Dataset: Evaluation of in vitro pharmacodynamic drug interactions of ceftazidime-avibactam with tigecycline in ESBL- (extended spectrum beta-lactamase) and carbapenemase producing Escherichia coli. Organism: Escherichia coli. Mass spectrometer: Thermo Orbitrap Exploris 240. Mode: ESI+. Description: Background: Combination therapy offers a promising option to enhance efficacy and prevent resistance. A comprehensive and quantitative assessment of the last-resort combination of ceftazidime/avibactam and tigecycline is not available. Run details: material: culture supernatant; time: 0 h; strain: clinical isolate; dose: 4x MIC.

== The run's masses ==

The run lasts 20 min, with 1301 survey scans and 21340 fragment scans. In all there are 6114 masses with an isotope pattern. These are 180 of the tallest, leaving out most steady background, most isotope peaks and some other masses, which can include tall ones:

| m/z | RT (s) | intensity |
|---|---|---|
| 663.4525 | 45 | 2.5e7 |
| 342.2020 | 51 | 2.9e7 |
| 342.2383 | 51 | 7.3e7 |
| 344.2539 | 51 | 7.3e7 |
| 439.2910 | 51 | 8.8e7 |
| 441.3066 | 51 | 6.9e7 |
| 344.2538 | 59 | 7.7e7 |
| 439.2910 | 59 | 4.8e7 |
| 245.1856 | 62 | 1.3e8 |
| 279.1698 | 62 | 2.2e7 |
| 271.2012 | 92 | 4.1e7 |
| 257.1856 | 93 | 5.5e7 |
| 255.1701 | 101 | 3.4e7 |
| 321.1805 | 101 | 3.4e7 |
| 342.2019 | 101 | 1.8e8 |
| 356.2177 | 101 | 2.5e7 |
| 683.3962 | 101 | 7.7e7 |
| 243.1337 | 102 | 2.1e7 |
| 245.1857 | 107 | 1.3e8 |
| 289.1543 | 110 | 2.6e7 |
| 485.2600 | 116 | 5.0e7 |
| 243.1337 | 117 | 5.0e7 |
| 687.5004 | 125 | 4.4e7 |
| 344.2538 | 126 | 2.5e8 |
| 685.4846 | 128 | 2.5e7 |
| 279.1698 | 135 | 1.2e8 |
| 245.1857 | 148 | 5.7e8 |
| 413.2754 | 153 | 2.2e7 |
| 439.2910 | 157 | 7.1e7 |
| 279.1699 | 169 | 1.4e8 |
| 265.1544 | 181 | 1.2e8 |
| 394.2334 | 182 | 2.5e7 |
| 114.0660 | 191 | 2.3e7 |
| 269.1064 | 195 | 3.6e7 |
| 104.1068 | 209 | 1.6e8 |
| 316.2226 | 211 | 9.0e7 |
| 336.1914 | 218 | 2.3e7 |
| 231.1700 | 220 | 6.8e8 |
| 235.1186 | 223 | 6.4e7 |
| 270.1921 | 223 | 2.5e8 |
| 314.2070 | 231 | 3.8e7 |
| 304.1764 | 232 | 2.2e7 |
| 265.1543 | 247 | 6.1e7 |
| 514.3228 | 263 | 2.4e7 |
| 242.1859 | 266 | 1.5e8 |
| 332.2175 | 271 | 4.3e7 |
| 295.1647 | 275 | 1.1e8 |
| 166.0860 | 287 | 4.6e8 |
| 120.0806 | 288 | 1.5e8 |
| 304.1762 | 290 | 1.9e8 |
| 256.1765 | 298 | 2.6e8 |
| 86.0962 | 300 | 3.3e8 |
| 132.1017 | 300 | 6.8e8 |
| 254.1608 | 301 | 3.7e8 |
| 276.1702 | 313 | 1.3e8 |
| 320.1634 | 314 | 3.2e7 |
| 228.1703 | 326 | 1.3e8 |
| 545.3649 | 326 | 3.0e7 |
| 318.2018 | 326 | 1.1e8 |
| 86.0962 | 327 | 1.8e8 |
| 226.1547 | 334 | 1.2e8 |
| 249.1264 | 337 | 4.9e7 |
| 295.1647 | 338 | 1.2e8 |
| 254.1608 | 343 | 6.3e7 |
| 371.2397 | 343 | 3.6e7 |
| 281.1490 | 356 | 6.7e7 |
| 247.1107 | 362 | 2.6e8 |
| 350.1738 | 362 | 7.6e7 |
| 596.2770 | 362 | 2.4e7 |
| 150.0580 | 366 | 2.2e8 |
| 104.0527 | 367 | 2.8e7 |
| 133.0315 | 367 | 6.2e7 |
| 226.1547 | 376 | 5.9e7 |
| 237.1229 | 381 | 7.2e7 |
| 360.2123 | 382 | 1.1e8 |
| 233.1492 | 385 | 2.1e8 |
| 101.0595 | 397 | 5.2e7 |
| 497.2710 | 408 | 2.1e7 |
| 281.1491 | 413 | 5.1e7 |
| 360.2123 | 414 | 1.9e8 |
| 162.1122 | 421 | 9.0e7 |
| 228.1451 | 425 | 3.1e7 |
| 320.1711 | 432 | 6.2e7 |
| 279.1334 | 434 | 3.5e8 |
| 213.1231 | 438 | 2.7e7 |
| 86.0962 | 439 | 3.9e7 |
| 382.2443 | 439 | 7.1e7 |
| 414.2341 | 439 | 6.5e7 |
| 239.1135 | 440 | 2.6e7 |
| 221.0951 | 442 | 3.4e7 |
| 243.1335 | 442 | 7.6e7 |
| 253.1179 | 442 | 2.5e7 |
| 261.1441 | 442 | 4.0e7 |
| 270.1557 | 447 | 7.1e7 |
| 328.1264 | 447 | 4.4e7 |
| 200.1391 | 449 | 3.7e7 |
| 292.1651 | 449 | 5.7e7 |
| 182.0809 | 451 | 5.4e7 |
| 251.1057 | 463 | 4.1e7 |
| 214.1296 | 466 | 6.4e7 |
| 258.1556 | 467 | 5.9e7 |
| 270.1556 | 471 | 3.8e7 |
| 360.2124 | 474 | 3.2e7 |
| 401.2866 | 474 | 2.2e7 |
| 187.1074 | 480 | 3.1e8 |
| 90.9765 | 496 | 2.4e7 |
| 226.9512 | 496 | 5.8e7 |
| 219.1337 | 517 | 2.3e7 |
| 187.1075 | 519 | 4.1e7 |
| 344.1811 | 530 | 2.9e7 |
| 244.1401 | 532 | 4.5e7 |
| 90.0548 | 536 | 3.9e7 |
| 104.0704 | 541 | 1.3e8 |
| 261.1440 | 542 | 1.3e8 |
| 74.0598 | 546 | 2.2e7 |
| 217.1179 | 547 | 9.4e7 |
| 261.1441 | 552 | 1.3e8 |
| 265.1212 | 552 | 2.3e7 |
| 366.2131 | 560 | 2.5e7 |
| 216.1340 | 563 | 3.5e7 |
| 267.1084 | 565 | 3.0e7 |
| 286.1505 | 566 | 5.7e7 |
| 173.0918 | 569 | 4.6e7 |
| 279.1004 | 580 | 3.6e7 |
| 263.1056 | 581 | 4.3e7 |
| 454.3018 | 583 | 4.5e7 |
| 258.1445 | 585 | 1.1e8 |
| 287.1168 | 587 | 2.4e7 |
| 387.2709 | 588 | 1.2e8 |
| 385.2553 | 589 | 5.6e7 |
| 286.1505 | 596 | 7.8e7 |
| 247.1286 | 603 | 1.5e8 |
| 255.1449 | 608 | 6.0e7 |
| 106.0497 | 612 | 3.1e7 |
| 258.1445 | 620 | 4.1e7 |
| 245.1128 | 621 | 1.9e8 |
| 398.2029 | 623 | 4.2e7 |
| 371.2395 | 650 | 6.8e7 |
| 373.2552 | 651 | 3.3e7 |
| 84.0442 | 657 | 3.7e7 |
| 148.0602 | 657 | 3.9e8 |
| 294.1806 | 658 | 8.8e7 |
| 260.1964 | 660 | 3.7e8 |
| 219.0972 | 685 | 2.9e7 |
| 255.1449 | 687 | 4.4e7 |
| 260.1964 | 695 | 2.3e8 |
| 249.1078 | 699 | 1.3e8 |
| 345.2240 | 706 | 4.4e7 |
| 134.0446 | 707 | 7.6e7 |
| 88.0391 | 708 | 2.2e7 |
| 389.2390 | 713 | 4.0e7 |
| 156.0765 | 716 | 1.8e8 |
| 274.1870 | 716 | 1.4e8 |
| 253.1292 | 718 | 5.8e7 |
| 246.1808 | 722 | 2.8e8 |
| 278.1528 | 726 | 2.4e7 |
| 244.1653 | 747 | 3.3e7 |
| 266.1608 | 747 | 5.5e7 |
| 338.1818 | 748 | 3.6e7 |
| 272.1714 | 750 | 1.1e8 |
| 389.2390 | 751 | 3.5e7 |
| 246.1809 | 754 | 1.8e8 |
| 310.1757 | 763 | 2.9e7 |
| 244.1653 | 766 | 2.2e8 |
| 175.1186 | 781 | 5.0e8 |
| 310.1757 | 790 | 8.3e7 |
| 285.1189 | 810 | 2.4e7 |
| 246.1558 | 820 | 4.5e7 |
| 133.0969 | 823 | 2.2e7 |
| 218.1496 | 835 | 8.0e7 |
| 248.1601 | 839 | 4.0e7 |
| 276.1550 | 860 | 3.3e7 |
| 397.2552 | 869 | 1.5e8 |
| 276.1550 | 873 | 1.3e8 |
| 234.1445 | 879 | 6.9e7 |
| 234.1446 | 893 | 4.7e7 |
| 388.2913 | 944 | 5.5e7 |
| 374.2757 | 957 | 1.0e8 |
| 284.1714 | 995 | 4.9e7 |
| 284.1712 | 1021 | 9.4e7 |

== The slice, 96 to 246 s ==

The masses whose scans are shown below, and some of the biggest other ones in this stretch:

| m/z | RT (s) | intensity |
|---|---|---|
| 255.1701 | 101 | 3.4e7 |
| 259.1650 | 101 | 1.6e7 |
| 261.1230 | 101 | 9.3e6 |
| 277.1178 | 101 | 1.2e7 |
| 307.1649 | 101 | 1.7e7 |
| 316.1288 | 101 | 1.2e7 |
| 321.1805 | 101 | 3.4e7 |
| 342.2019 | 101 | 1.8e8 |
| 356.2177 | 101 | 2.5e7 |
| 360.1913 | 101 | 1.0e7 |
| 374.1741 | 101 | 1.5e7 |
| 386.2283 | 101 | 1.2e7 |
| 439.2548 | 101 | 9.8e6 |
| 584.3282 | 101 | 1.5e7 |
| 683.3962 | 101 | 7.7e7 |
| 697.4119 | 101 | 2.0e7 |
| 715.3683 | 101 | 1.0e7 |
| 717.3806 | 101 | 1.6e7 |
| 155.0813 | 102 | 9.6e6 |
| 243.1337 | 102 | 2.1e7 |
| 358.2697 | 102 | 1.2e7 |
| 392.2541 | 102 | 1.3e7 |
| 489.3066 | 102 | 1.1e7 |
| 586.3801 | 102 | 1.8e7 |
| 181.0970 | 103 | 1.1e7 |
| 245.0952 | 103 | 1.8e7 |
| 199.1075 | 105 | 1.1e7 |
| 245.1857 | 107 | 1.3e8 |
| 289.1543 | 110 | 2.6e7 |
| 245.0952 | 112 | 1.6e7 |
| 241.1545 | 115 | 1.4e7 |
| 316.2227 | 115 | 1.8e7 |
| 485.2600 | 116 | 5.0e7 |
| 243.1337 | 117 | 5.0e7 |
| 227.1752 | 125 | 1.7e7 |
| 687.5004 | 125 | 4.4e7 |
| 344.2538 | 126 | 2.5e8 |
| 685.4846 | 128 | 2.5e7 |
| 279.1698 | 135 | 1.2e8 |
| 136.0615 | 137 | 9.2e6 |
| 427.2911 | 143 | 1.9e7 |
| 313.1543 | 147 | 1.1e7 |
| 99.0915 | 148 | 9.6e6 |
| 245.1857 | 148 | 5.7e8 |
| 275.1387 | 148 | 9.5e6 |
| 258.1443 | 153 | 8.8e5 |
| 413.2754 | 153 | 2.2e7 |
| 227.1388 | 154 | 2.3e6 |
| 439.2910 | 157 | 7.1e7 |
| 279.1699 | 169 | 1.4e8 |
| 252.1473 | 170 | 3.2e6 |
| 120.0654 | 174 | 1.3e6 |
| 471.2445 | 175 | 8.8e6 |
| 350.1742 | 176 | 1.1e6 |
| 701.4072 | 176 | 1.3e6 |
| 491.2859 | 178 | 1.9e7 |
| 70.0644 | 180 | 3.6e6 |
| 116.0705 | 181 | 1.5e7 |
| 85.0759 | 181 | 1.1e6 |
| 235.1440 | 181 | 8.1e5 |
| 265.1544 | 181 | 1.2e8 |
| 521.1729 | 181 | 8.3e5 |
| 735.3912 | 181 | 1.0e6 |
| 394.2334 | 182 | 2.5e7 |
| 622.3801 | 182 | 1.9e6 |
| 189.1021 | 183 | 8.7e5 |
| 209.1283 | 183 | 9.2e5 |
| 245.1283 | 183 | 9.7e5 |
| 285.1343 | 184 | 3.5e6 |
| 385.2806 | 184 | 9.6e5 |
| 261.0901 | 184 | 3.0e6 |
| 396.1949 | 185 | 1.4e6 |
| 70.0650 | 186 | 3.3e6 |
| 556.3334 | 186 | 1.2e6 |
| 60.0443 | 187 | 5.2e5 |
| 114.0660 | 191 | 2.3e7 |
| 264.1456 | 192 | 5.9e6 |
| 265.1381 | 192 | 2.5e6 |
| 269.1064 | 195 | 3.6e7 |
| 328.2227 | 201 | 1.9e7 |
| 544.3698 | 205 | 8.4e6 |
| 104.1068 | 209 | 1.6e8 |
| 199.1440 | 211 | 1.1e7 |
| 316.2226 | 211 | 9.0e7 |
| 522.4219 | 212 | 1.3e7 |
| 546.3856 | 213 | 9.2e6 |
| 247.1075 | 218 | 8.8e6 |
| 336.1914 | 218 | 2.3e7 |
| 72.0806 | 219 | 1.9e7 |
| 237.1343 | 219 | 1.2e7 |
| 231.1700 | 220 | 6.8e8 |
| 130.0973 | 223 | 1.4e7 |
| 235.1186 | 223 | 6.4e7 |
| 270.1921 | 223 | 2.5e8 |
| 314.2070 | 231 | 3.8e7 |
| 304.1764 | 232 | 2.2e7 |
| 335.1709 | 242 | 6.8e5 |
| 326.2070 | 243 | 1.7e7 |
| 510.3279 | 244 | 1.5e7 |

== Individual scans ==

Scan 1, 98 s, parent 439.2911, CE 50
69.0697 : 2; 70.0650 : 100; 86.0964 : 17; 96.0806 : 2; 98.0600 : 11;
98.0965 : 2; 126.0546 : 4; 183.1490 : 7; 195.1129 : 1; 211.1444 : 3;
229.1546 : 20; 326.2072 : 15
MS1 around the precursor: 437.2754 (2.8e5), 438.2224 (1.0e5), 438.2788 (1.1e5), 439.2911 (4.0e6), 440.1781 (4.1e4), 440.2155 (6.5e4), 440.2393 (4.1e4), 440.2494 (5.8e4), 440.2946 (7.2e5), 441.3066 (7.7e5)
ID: Likely formula C22H38N4O5 ([M+H]+, ion C22H39N4O5+). Likely class: Polypeptides.
Peak assignments:
326.2072 C16H28N3O4+
229.1546 C11H21N2O3+
183.1490 C10H19N2O+
98.0600 C5H8NO+
86.0964 C5H12N+
70.0650 C4H8N+
Ranked candidates for C22H38N4O5 [M+H]+:
CC(C)CC(N)C(=O)N1CCCC1C(=O)N1CCCC1C(=O)NC(CC(C)C)C(=O)O: 0.04
CCC(C)C(NC(=O)C1CCCN1C(=O)C1CCCN1C(=O)C(N)CC(C)C)C(=O)O (in silico): 0.04
CCC(C)C(N)C(=O)N1CCCC1C(=O)N1CCCC1C(=O)NC(C(=O)O)C(C)CC (in silico): 0.03
CCC(C)C(N)C(=O)N1CCCC1C(=O)N1CCCC1C(=O)NC(CC(C)C)C(=O)O (in silico): 0.03
something else: 0.86

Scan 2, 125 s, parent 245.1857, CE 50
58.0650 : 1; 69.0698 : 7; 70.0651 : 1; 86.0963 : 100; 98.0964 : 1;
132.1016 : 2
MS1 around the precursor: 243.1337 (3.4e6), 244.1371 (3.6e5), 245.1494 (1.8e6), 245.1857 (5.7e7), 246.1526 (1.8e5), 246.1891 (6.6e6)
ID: Composition C12H25N2O3+; not identified further. Likely class: Carboxylic acids and derivatives.
Peak assignments:
86.0963 C5H12N+
69.0698 C5H9+

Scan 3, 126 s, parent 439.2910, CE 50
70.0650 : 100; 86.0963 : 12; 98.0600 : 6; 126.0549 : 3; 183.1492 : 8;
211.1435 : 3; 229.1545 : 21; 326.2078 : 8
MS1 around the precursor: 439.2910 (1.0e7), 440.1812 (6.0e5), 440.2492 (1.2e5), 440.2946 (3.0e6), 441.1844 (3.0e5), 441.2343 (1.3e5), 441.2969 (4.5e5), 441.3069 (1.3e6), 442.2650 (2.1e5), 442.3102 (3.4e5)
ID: Likely formula C22H38N4O5 ([M+H]+, ion C22H39N4O5+). Likely class: Polypeptides.
Peak assignments:
326.2078 C16H28N3O4+
229.1545 C11H21N2O3+
183.1492 C10H19N2O+
98.0600 C5H8NO+
86.0963 C5H12N+
70.0650 C4H8N+
Ranked candidates for C22H38N4O5 [M+H]+:
CC(C)CC(N)C(=O)N1CCCC1C(=O)N1CCCC1C(=O)NC(CC(C)C)C(=O)O: 0.04
CCC(C)C(NC(=O)C1CCCN1C(=O)C1CCCN1C(=O)C(N)CC(C)C)C(=O)O (in silico): 0.04
CCC(C)C(N)C(=O)N1CCCC1C(=O)N1CCCC1C(=O)NC(C(=O)O)C(C)CC (in silico): 0.03
CCC(C)C(N)C(=O)N1CCCC1C(=O)N1CCCC1C(=O)NC(CC(C)C)C(=O)O (in silico): 0.03
something else: 0.86

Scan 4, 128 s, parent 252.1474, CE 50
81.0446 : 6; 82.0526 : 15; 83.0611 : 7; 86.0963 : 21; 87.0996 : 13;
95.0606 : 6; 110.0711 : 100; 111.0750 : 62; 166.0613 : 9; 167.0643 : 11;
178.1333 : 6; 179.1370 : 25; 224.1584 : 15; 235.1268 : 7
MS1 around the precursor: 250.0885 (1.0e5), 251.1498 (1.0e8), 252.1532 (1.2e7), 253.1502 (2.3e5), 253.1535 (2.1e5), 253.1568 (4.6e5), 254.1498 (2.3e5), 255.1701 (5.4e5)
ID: Low-mass fragments fit 110.0711 C5H8N3+, 95.0606 C5H7N2+, 86.0963 C5H12N+, 81.0446 C4H5N2+. Commonly read as 110.0711 (histidine immonium), 86.0963 (leucine or isoleucine immonium), though other structures fit. The spectrum may be mixed.

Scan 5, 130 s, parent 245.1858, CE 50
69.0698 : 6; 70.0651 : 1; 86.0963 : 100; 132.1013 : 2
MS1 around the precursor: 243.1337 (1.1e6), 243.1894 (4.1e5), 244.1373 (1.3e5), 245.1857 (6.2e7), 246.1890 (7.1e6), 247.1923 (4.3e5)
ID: Likely formula C12H24N2O3 ([M+H]+, ion C12H25N2O3+). Likely class: Carboxylic acids and derivatives.
Peak assignments:
86.0963 C5H12N+
69.0698 C5H9+
Ranked candidates for C12H24N2O3 [M+H]+:
Isoleucylisoleucine, CCC(C)C(N)C(=O)NC(C(=O)O)C(C)CC: 0.06
Leucylleucine, CC(C)CC(N)C(=O)NC(CC(C)C)C(=O)O: 0.05
H-Leu-Ile-OH, CCC(C)C(NC(=O)C(N)CC(C)C)C(=O)O: 0.05
H-Ile-Leu-OH, CCC(C)C(N)C(=O)NC(CC(C)C)C(=O)O: 0.04
something else: 0.80

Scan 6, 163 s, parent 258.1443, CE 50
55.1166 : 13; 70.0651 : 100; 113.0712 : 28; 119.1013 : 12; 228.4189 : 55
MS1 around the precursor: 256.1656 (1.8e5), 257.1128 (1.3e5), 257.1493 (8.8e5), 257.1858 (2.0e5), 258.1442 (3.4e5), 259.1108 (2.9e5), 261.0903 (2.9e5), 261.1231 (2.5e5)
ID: Likely formula C11H19N3O4 ([M+H]+, ion C11H20N3O4+). Likely class: Carboxylic acids and derivatives.
Peak assignments:
113.0712 C5H9N2O+
70.0651 C4H8N+
Ranked candidates for C11H19N3O4 [M+H]+:
Ala-Pro-Ala, CC(N)C(=O)N1CCCC1C(=O)NC(C)C(=O)O: 0.13
something else: 0.87

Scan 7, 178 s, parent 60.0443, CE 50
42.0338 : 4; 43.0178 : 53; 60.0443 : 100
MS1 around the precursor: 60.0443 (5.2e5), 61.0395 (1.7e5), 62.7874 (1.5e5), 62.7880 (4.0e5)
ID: Composition C2H6NO+; not identified further. Likely class: Carboximidic acids and derivatives.
Peak assignments:
60.0443 precursor
43.0178 C2H3O+ loss of NH3
42.0338 C2H4N+ loss of H2O

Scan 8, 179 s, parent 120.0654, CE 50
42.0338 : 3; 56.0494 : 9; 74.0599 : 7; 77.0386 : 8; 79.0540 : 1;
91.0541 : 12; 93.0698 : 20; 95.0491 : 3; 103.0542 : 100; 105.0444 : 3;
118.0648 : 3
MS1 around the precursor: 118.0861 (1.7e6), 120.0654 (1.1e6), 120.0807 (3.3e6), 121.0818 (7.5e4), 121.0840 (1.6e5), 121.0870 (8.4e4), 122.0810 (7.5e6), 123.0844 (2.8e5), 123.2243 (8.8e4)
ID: Composition C4H10NO3+; not identified further. The spectrum may be mixed.

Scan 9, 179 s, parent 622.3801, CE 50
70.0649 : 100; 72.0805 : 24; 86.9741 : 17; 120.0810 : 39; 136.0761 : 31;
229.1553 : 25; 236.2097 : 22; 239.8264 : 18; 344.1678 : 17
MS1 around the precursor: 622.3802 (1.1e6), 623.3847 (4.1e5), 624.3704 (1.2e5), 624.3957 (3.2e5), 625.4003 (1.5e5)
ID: Low-mass fragments fit 120.0810 C8H10N+, 72.0805 C4H10N+, 70.0649 C4H8N+. Commonly read as 120.0810 (phenylalanine immonium), 70.0649 (proline immonium), though other structures fit.

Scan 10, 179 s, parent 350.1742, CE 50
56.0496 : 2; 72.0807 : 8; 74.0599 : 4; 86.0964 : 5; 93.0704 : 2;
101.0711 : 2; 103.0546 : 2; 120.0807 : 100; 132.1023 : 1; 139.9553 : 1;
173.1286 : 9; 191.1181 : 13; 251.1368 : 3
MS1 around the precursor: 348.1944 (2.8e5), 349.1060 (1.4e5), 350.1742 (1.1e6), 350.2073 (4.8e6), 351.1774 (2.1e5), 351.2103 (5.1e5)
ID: Low-mass fragments fit 173.1286 C8H17N2O2+, 120.0807 C8H10N+, 86.0964 C5H12N+, 72.0807 C4H10N+. Commonly read as 120.0807 (phenylalanine immonium), though other structures fit. Tentative formulas, best first: C14H28N3O5S+, score 0.12. The spectrum may be mixed.

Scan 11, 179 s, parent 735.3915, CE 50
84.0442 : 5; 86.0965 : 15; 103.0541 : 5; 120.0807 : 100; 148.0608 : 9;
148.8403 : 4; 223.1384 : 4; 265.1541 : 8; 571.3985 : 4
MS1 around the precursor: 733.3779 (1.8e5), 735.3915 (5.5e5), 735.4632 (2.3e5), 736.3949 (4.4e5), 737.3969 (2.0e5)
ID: Tentative composition C35H55N6O11+.
Peak assignments:
265.1541 C14H21N2O3+
120.0807 C8H10N+
103.0541 C8H7+
86.0965 C5H12N+
84.0442 C4H6NO+

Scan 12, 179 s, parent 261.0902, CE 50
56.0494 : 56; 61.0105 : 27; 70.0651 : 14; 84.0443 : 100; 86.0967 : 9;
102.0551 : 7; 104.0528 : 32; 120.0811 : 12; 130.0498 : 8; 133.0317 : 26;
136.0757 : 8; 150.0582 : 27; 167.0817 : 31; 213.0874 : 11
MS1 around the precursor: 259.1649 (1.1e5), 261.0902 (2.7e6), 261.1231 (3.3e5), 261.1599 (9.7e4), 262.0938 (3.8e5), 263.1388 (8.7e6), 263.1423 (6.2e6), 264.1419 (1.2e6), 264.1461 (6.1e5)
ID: [M+H]+ of C10H16N2O4S; a weak lead is PyroGlu-Met, CSCCC(NC(=O)C1CCC(=O)N1)C(=O)O or something close to it. Likely class: Carboxylic acids and derivatives.
Peak assignments:
213.0874 C9H13N2O4+ loss of CH4S
167.0817 C8H11N2O2+ loss of C2H6O2S
150.0582 C5H12NO2S+
136.0757 C8H10NO+
133.0317 C5H9O2S+
130.0498 C5H8NO3+
120.0811 C8H10N+
104.0528 C4H10NS+
102.0551 C4H8NO2+
86.0967 C5H12N+
84.0443 C4H6NO+
70.0651 C4H8N+
61.0105 C2H5S+
56.0494 C3H6N+
Ranked candidates for C10H16N2O4S [M+H]+:
PyroGlu-Met, CSCCC(NC(=O)C1CCC(=O)N1)C(=O)O: 0.24
something else: 0.76

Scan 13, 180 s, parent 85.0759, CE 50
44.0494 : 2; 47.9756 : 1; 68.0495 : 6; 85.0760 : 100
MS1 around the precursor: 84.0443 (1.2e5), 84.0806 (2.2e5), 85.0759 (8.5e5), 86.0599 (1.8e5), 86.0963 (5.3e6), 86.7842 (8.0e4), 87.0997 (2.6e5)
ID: Likely formula C4H8N2 ([M+H]+, ion C4H9N2+).
Peak assignments:
85.0760 precursor
68.0495 C4H6N+ loss of NH3
44.0494 C2H6N+ loss of C2H3N

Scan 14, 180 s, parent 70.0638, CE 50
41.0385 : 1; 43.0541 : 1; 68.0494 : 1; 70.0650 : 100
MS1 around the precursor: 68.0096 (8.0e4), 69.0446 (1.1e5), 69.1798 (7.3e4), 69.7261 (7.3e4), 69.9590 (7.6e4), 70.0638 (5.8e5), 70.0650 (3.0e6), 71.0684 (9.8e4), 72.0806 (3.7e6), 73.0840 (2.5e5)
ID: Tentative composition C4H8N+.
Peak assignments:
70.0650 precursor
43.0541 C3H7+ loss of HCN
41.0385 C3H5+ loss of CH3N

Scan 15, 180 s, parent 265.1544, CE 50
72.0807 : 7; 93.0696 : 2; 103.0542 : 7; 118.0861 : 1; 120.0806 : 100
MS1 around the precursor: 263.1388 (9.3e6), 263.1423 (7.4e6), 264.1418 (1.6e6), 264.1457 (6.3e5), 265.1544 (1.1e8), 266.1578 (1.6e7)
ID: Likely Phenylalanylvaline, CC(C)C(NC(=O)C(N)Cc1ccccc1)C(=O)O or a close isomer (C14H20N2O3, [M+H]+). Likely class: Carboxylic acids and derivatives.
Peak assignments:
120.0806 C8H10N+
103.0542 C8H7+
72.0807 C4H10N+

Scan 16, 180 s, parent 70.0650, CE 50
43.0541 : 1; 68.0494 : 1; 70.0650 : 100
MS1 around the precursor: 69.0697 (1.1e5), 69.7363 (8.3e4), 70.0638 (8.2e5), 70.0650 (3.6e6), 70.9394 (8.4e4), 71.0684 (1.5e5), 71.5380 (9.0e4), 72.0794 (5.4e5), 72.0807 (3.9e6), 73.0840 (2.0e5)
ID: Composition C4H8N+; not identified further. May be an in-source fragment.
Peak assignments:
70.0650 precursor
43.0541 C3H7+ loss of HCN

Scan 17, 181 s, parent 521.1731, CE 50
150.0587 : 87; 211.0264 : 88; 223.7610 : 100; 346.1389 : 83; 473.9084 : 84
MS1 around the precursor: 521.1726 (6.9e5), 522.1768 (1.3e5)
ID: Tentative composition C20H33N4O8S2+. This scan alone may not settle the call.
Peak assignments:
346.1389 C17H20N3O5+
211.0264 C6H11O6S+
150.0587 C5H12NO2S+
Ranked candidates:
PyroGlu-Met, CSCCC(NC(=O)C1CCC(=O)N1)C(=O)O as [2M+H]+: 0.23
CSCCC(NC(=O)C(CCC(=O)O)NC(=O)C(CCSC)NC(=O)C1CCC(=O)N1)C(=O)O as [M+H]+ (in silico): 0.03
CSCCC(NC(=O)C(CCSC)NC(=O)C(CCC(=O)O)NC(=O)C1CCC(=O)N1)C(=O)O as [M+H]+ (in silico): 0.03
something else: 0.71

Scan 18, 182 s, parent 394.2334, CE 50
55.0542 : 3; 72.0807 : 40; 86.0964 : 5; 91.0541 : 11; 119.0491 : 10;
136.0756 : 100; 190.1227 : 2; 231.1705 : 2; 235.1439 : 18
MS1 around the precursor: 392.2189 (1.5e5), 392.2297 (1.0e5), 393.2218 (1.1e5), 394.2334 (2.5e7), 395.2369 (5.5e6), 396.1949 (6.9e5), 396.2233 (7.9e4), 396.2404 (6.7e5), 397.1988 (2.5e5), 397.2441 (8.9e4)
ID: [M+H]+ of C20H31N3O5; a weak lead is Tyr-Val-Leu, CC(C)CC(NC(=O)C(NC(=O)C(N)Cc1ccc(O)cc1)C(C)C)C(=O)O or something close to it.
Peak assignments:
235.1439 C13H19N2O2+
136.0756 C8H10NO+
119.0491 C8H7O+
91.0541 C7H7+
86.0964 C5H12N+
72.0807 C4H10N+
Ranked candidates for C20H31N3O5 [M+H]+:
Tyr-Val-Leu, CC(C)CC(NC(=O)C(NC(=O)C(N)Cc1ccc(O)cc1)C(C)C)C(=O)O: 0.25
Tyr-Val-Ile, CCC(C)C(NC(=O)C(NC(=O)C(N)Cc1ccc(O)cc1)C(C)C)C(=O)O: 0.07
something else: 0.68

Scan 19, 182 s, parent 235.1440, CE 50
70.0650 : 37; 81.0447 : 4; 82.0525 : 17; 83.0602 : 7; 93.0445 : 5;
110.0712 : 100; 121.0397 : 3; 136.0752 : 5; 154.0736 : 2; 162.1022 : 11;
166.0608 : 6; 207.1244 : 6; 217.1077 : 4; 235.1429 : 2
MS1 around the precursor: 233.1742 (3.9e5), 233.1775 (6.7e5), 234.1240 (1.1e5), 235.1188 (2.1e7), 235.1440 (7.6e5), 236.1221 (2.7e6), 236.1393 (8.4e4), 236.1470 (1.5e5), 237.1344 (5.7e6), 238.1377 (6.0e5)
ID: Comes out with scan 18, which has this ion among its fragments, so it may be a piece broken off in the ion source. Going by this scan only: Tentative composition C13H19N2O2+. Another ion of the same compound would help confirm this. The spectrum may be mixed.

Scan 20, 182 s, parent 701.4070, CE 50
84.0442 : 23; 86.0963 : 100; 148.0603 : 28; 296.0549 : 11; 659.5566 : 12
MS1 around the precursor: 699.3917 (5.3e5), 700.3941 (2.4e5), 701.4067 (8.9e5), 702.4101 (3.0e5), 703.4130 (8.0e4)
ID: Low-mass fragments fit 148.0603 C5H10NO4+, 86.0963 C5H12N+, 84.0442 C4H6NO+. Commonly read as 86.0963 (leucine or isoleucine immonium), 84.0442 (glutamate or glutamine fragment), though other structures fit. Tentative formulas, best first: C41H54FN4O5+, score 0.33.

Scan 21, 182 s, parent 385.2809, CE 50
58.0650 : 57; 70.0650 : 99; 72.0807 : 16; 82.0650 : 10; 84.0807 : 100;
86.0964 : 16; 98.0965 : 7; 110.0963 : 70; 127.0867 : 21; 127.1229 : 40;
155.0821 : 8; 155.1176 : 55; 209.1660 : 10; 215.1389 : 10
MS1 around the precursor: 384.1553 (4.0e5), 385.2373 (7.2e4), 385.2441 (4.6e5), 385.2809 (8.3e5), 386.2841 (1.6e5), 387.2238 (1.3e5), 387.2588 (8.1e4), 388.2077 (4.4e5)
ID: Tentative composition C19H37N4O4+.
Peak assignments:
215.1389 C10H19N2O3+
155.1176 C8H15N2O+
155.0821 C7H11N2O2+
127.1229 C7H15N2+
127.0867 C6H11N2O+
110.0963 C7H12N+
98.0965 C6H12N+
86.0964 C5H12N+
84.0807 C5H10N+
82.0650 C5H8N+
72.0807 C4H10N+
70.0650 C4H8N+
58.0650 C3H8N+

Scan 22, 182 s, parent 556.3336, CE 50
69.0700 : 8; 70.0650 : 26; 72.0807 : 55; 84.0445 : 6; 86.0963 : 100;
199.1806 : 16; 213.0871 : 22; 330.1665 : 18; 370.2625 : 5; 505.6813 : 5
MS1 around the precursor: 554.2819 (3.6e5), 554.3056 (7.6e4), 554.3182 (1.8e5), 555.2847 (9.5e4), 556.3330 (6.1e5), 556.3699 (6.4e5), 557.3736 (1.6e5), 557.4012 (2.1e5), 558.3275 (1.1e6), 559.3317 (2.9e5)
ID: Low-mass fragments fit 86.0963 C5H12N+, 84.0445 C4H6NO+, 72.0807 C4H10N+, 70.0650 C4H8N+, 69.0700 C5H9+. Commonly read as 86.0963 (leucine or isoleucine immonium), 70.0650 (proline immonium), though other structures fit. The spectrum may be mixed.

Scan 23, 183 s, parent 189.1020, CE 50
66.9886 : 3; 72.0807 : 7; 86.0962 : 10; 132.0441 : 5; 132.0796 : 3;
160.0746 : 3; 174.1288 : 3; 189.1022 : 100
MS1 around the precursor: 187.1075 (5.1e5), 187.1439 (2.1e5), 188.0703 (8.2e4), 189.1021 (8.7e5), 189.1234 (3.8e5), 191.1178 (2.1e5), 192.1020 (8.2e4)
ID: Composition C11H13N2O+; not identified further. This scan alone may not settle the call.

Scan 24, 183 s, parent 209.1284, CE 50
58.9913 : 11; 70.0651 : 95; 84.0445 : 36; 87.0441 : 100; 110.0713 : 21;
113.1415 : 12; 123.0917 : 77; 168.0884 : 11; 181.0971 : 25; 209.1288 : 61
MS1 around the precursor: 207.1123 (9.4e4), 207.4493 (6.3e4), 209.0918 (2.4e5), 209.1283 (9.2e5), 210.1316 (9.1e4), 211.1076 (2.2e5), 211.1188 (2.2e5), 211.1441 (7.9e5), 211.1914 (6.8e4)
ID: Tentative composition C11H17N2O2+.
Peak assignments:
209.1288 precursor
181.0971 C9H13N2O2+ loss of C2H4
168.0884 C8H12N2O2+•
123.0917 C7H11N2+ loss of C4H6O2
87.0441 C4H7O2+
84.0445 C4H6NO+
70.0651 C4H8N+

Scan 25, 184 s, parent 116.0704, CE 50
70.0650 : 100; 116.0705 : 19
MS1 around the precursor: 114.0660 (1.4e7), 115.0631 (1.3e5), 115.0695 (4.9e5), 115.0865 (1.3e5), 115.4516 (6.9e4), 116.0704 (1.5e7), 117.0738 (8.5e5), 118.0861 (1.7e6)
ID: Composition C5H10NO2+; not identified further. This scan alone may not settle the call.
Peak assignments:
116.0705 precursor
70.0650 C4H8N+ loss of CH2O2
Ranked candidates for C5H9NO2 [M+H]+:
Proline, O=C(O)C1CCCN1: 0.23
something else: 0.77

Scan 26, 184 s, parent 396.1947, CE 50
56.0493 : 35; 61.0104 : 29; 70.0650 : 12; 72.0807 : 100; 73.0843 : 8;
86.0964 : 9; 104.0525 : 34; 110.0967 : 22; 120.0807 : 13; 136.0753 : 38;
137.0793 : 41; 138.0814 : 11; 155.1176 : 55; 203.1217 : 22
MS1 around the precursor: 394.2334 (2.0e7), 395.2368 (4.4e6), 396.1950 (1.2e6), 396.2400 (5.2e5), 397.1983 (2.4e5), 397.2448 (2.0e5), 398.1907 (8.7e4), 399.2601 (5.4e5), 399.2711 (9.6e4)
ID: Likely Met-Val-Phe, CSCCC(N)C(=O)NC(C(=O)NC(Cc1ccccc1)C(=O)O)C(C)C or a close isomer (C19H29N3O4S, [M+H]+).
Peak assignments:
203.1217 C9H19N2OS+
155.1176 C8H15N2O+
136.0753 C8H10NO+
120.0807 C8H10N+
110.0967 C7H12N+
104.0525 C4H10NS+
86.0964 C5H12N+
72.0807 C4H10N+
70.0650 C4H8N+
61.0104 C2H5S+
56.0493 C3H6N+

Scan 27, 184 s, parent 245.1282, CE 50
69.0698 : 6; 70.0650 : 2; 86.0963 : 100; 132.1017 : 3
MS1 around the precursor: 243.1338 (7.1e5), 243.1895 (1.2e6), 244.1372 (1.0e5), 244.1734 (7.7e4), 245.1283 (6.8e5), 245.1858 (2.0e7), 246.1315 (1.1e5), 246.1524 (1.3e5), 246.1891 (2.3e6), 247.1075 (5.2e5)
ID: [M+H]+ of C14H16N2O2; a weak lead is cyclo(L-Phe-D-Pro), O=C1NC(Cc2ccccc2)C(=O)N2CCCC12 or something close to it. The spectrum may be mixed.
Peak assignments:
86.0963 C5H12N+
69.0698 C5H9+
Ranked candidates for C14H16N2O2 [M+H]+:
cyclo(L-Phe-D-Pro), O=C1NC(Cc2ccccc2)C(=O)N2CCCC12: 0.33
something else: 0.67

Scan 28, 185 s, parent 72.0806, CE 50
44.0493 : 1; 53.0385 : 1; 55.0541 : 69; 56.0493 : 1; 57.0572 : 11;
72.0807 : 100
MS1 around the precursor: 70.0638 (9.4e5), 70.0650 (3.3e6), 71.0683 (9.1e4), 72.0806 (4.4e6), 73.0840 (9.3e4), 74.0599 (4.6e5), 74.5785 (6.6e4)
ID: Composition C4H10N+; not identified further.
Peak assignments:
72.0807 precursor
55.0541 C4H7+ loss of NH3

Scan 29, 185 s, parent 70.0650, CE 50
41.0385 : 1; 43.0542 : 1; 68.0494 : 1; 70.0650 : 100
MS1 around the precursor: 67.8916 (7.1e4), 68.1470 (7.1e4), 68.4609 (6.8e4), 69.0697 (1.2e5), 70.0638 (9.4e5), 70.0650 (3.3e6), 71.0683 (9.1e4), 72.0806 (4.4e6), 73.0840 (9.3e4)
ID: Composition C4H8N+; not identified further. May be an in-source fragment.
Peak assignments:
70.0650 precursor
43.0542 C3H7+ loss of HCN
41.0385 C3H5+ loss of CH3N

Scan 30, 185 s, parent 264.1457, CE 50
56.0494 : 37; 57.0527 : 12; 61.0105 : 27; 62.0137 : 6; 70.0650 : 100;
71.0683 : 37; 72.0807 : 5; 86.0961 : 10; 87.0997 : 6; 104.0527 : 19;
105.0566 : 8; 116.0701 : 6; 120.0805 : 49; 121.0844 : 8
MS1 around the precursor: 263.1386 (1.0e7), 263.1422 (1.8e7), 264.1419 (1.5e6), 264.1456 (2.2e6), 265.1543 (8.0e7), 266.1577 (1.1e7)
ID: Likely formula C11H22N2O3S ([M+H]+, ion C11H23N2O3S+). Likely class: Carboxylic acids and derivatives. The selected precursor is its M+1 isotope peak.

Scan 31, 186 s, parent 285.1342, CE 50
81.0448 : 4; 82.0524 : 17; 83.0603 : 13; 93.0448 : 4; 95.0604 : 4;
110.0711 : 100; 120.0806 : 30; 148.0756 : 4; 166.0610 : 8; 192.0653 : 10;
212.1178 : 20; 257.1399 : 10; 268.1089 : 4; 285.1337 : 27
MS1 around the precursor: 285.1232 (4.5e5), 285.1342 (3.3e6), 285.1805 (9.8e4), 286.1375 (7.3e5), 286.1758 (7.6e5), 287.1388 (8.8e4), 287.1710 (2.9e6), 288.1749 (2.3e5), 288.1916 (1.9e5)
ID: Likely CYCLO(-HIS-PHE), O=C1NC(Cc2cnc[nH]2)C(=O)NC1Cc1ccccc1 or a close isomer (C15H16N4O2, [M+H]+). Likely class: Carboxylic acids and derivatives.
Peak assignments:
285.1337 precursor
257.1399 C14H17N4O+ loss of CO
212.1178 C13H14N3+ loss of C2H3NO2
166.0610 C7H8N3O2+
148.0756 C9H10NO+
120.0806 C8H10N+
110.0711 C5H8N3+
95.0604 C5H7N2+
93.0448 C5H5N2+
83.0603 C4H7N2+
81.0448 C4H5N2+

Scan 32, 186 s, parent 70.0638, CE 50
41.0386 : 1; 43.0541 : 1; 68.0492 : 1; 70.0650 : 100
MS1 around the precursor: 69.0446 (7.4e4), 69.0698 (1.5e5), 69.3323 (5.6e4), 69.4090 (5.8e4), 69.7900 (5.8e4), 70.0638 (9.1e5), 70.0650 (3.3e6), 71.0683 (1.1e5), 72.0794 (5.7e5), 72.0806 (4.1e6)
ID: Tentative composition C4H8N+.
Peak assignments:
70.0650 precursor
43.0541 C3H7+ loss of HCN
41.0386 C3H5+ loss of CH3N

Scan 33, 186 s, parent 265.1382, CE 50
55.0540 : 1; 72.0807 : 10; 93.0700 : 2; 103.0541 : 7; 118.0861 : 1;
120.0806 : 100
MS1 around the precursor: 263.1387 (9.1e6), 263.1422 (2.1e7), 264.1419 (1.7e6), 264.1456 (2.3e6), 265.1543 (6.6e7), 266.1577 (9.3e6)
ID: Tentative composition C11H23N2O3S+. The selected precursor is its M+2 isotope peak. The spectrum may be mixed.

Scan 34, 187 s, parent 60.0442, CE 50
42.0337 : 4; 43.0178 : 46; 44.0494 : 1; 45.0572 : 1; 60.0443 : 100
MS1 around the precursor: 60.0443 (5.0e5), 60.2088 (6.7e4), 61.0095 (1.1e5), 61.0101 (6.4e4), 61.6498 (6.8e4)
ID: Composition C2H6NO+; not identified further. Likely class: Carboximidic acids and derivatives. May be an in-source fragment.
Peak assignments:
60.0443 precursor
43.0178 C2H3O+ loss of NH3
42.0337 C2H4N+ loss of H2O

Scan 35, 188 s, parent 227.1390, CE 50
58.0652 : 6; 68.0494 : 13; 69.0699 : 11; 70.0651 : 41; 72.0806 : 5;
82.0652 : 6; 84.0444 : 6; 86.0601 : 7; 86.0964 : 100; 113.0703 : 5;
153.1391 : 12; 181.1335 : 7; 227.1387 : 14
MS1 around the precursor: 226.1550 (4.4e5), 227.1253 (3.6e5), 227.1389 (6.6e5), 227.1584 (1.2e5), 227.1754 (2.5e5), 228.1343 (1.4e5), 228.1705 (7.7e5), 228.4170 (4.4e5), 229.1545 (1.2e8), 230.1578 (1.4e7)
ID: Likely formula C11H18N2O3 ([M+H]+, ion C11H19N2O3+). Likely class: Carboxylic acids and derivatives. The spectrum may be mixed.
Peak assignments:
227.1387 precursor
181.1335 C10H17N2O+ loss of CH2O2
153.1391 C9H17N2+ loss of C2H2O3
113.0703 C5H9N2O+
86.0964 C5H12N+
86.0601 C4H8NO+
84.0444 C4H6NO+
82.0652 C5H8N+
72.0806 C4H10N+
70.0651 C4H8N+
69.0699 C5H9+
68.0494 C4H6N+
58.0652 C3H8N+
Ranked candidates for C11H18N2O3 [M+H]+:
CCC(C)C1NC(=O)C2C(O)CCN2C1=O: 0.08
CCC(C)C1NC(=O)C2CCC(O)N2C1=O: 0.05
cyclo(2-Hydroxy-Pro-Leu), CC(C)CC1NC(=O)C2(O)CCCN2C1=O: 0.04
Staphyloamide A, CCC(C)C1NC(=O)C2(O)CCCN2C1=O: 0.04
CC(C)CC1NC(=O)C2C(O)CCN2C1=O: 0.03
something else: 0.76

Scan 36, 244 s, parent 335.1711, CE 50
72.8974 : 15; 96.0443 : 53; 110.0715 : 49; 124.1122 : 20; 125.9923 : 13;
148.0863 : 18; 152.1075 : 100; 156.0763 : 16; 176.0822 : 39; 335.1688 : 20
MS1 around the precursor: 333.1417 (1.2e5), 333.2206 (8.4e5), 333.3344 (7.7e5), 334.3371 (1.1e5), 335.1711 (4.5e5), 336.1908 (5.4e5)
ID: Composition C16H23N4O4+; not identified further. Likely class: Carboxylic acids and derivatives.
Peak assignments:
335.1688 precursor
176.0822 C9H10N3O+
156.0763 C6H10N3O2+
152.1075 C9H14NO+
148.0863 C8H10N3+
124.1122 C8H14N+
110.0715 C5H8N3+
96.0443 C5H6NO+

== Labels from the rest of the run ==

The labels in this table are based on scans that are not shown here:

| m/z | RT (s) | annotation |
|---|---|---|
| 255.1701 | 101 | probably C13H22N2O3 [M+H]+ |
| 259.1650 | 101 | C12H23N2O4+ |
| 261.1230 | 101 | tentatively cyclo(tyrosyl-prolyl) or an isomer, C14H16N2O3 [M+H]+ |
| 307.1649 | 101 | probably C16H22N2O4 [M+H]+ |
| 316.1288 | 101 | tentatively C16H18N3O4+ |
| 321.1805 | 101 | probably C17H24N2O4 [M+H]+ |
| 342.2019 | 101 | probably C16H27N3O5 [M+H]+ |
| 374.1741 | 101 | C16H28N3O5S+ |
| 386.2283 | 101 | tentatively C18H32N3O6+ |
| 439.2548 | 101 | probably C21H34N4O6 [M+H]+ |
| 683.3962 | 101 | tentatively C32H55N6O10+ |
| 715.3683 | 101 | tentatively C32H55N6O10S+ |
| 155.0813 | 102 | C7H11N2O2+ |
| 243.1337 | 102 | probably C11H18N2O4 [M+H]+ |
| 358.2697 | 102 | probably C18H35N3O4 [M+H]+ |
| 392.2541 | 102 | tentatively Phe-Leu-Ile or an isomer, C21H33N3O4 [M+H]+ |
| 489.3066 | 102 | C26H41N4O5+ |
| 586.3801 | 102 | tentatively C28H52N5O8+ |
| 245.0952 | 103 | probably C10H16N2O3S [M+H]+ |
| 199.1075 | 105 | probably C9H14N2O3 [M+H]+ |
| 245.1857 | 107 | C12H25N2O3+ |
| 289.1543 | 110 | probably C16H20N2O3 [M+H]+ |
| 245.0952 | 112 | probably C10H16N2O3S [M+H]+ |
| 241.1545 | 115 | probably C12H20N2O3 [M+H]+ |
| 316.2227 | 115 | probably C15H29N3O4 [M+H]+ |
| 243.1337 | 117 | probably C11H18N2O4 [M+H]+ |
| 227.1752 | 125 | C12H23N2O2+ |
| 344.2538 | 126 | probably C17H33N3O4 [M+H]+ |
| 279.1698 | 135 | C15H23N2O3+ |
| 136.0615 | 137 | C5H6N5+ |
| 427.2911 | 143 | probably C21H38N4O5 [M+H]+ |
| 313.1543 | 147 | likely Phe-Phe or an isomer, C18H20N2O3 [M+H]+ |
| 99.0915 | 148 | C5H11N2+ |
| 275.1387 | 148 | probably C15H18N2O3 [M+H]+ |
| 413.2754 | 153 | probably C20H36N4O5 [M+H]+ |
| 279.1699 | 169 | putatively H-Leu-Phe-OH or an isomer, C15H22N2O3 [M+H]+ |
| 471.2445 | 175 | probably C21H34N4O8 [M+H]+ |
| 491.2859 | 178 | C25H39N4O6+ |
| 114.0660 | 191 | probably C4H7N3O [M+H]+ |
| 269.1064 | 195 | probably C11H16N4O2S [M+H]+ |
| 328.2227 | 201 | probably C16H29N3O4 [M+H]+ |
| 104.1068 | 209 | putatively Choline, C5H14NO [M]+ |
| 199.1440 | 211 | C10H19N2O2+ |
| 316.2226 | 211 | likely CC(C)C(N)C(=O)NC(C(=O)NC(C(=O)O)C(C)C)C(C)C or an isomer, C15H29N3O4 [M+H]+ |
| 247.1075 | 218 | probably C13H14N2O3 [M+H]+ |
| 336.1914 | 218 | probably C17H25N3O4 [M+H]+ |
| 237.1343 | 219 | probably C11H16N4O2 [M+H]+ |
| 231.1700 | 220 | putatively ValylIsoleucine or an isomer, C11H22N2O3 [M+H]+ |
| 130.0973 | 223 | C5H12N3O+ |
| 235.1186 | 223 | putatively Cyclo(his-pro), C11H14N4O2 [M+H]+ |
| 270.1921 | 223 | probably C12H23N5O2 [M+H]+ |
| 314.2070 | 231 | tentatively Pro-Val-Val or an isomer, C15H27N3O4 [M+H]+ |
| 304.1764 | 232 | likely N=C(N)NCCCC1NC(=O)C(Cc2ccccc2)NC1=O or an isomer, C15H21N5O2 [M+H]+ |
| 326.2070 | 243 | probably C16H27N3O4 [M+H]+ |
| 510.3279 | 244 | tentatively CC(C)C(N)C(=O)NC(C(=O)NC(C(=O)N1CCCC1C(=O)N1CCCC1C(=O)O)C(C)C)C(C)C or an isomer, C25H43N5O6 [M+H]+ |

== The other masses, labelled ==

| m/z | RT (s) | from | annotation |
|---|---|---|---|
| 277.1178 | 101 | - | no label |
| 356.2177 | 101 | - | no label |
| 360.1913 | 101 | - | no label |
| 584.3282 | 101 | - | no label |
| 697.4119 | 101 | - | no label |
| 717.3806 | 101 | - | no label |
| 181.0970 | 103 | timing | probably [M+H-H2O]+ of the molecule that gives 199.1075 (C9H14N2O3) |
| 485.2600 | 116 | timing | probably [2M+H]+ of the molecule that gives 243.1337 (C11H18N2O4) |
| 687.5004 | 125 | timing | probably [2M+H]+ of the molecule that gives 344.2538 (C17H33N3O4) |
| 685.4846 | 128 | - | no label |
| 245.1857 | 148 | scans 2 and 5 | probably C12H24N2O3 [M+H]+ |
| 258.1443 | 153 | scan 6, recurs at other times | probably C11H19N3O4 [M+H]+ (perhaps background, or a peak's tail) |
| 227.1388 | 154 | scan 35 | probably C11H18N2O3 [M+H]+ (the spectrum may be mixed) |
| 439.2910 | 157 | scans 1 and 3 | probably C22H38N4O5 [M+H]+ |
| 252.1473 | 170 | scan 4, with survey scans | probably an isotope peak of 251.1499 |
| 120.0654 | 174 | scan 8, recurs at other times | probably C4H10NO3+ (the spectrum may be mixed) (perhaps background, or a peak's tail) |
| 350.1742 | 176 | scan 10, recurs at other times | no label (perhaps background, or a peak's tail) |
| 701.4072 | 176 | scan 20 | no label |
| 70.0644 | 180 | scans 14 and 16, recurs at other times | tentatively C4H8N+ (perhaps background, or a peak's tail) |
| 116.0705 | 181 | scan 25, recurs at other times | probably C5H10NO2+ (perhaps background, or a peak's tail) |
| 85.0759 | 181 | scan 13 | probably C4H8N2 [M+H]+ |
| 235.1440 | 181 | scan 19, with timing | C13H19N2O2+, probably an in-source fragment of the molecule that gives 394.2334 (tentatively Tyr-Val-Leu or an isomer) |
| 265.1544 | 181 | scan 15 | likely Phenylalanylvaline or an isomer, C14H20N2O3 [M+H]+ |
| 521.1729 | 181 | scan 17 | tentatively C20H33N4O8S2+ |
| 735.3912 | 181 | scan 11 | tentatively C35H55N6O11+ |
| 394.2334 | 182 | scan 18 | tentatively Tyr-Val-Leu or an isomer, C20H31N3O5 [M+H]+ |
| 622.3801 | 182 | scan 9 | no label |
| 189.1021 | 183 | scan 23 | probably C11H13N2O+ |
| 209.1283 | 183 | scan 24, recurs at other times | tentatively C11H17N2O2+ (perhaps background, or a peak's tail) |
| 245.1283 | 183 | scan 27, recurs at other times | tentatively cyclo(L-Phe-D-Pro) or an isomer, C14H16N2O2 [M+H]+ (the spectrum may be mixed) (perhaps background, or a peak's tail) |
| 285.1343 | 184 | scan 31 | likely CYCLO(-HIS-PHE) or an isomer, C15H16N4O2 [M+H]+ |
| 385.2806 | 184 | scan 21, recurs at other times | tentatively C19H37N4O4+ (perhaps background, or a peak's tail) |
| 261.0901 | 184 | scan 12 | tentatively PyroGlu-Met or an isomer, C10H16N2O4S [M+H]+ |
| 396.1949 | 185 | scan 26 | likely Met-Val-Phe or an isomer, C19H29N3O4S [M+H]+ |
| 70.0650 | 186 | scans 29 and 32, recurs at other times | C4H8N+ (perhaps background, or a peak's tail) |
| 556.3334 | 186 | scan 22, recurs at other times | no label (perhaps background, or a peak's tail) |
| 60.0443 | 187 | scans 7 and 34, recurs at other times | C2H6NO+ (perhaps background, or a peak's tail) |
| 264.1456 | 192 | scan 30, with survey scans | probably an isotope peak of 263.1422 |
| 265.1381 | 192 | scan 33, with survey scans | probably an isotope peak of 263.1422 |
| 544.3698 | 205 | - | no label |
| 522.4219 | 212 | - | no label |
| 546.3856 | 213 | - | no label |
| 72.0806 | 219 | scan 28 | C4H10N+ |
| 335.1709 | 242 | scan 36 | C16H23N4O4+ |

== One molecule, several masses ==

- At 105 s, 2 masses probably come from one molecule, C9H14N2O3: 199.1075 [M+H]+ and 181.0970 [M+H-H2O]+.
- At 117 s, 2 masses probably come from one molecule, C11H18N2O4: 243.1337 [M+H]+ and 485.2600 [2M+H]+.
- At 126 s, 2 masses probably come from one molecule, C17H33N3O4: 344.2538 [M+H]+ and 687.5004 [2M+H]+.
- At 182 s, 2 masses probably come from one molecule, tentatively Tyr-Val-Leu or an isomer (C20H31N3O5): 394.2334 [M+H]+ and 235.1440 fragment.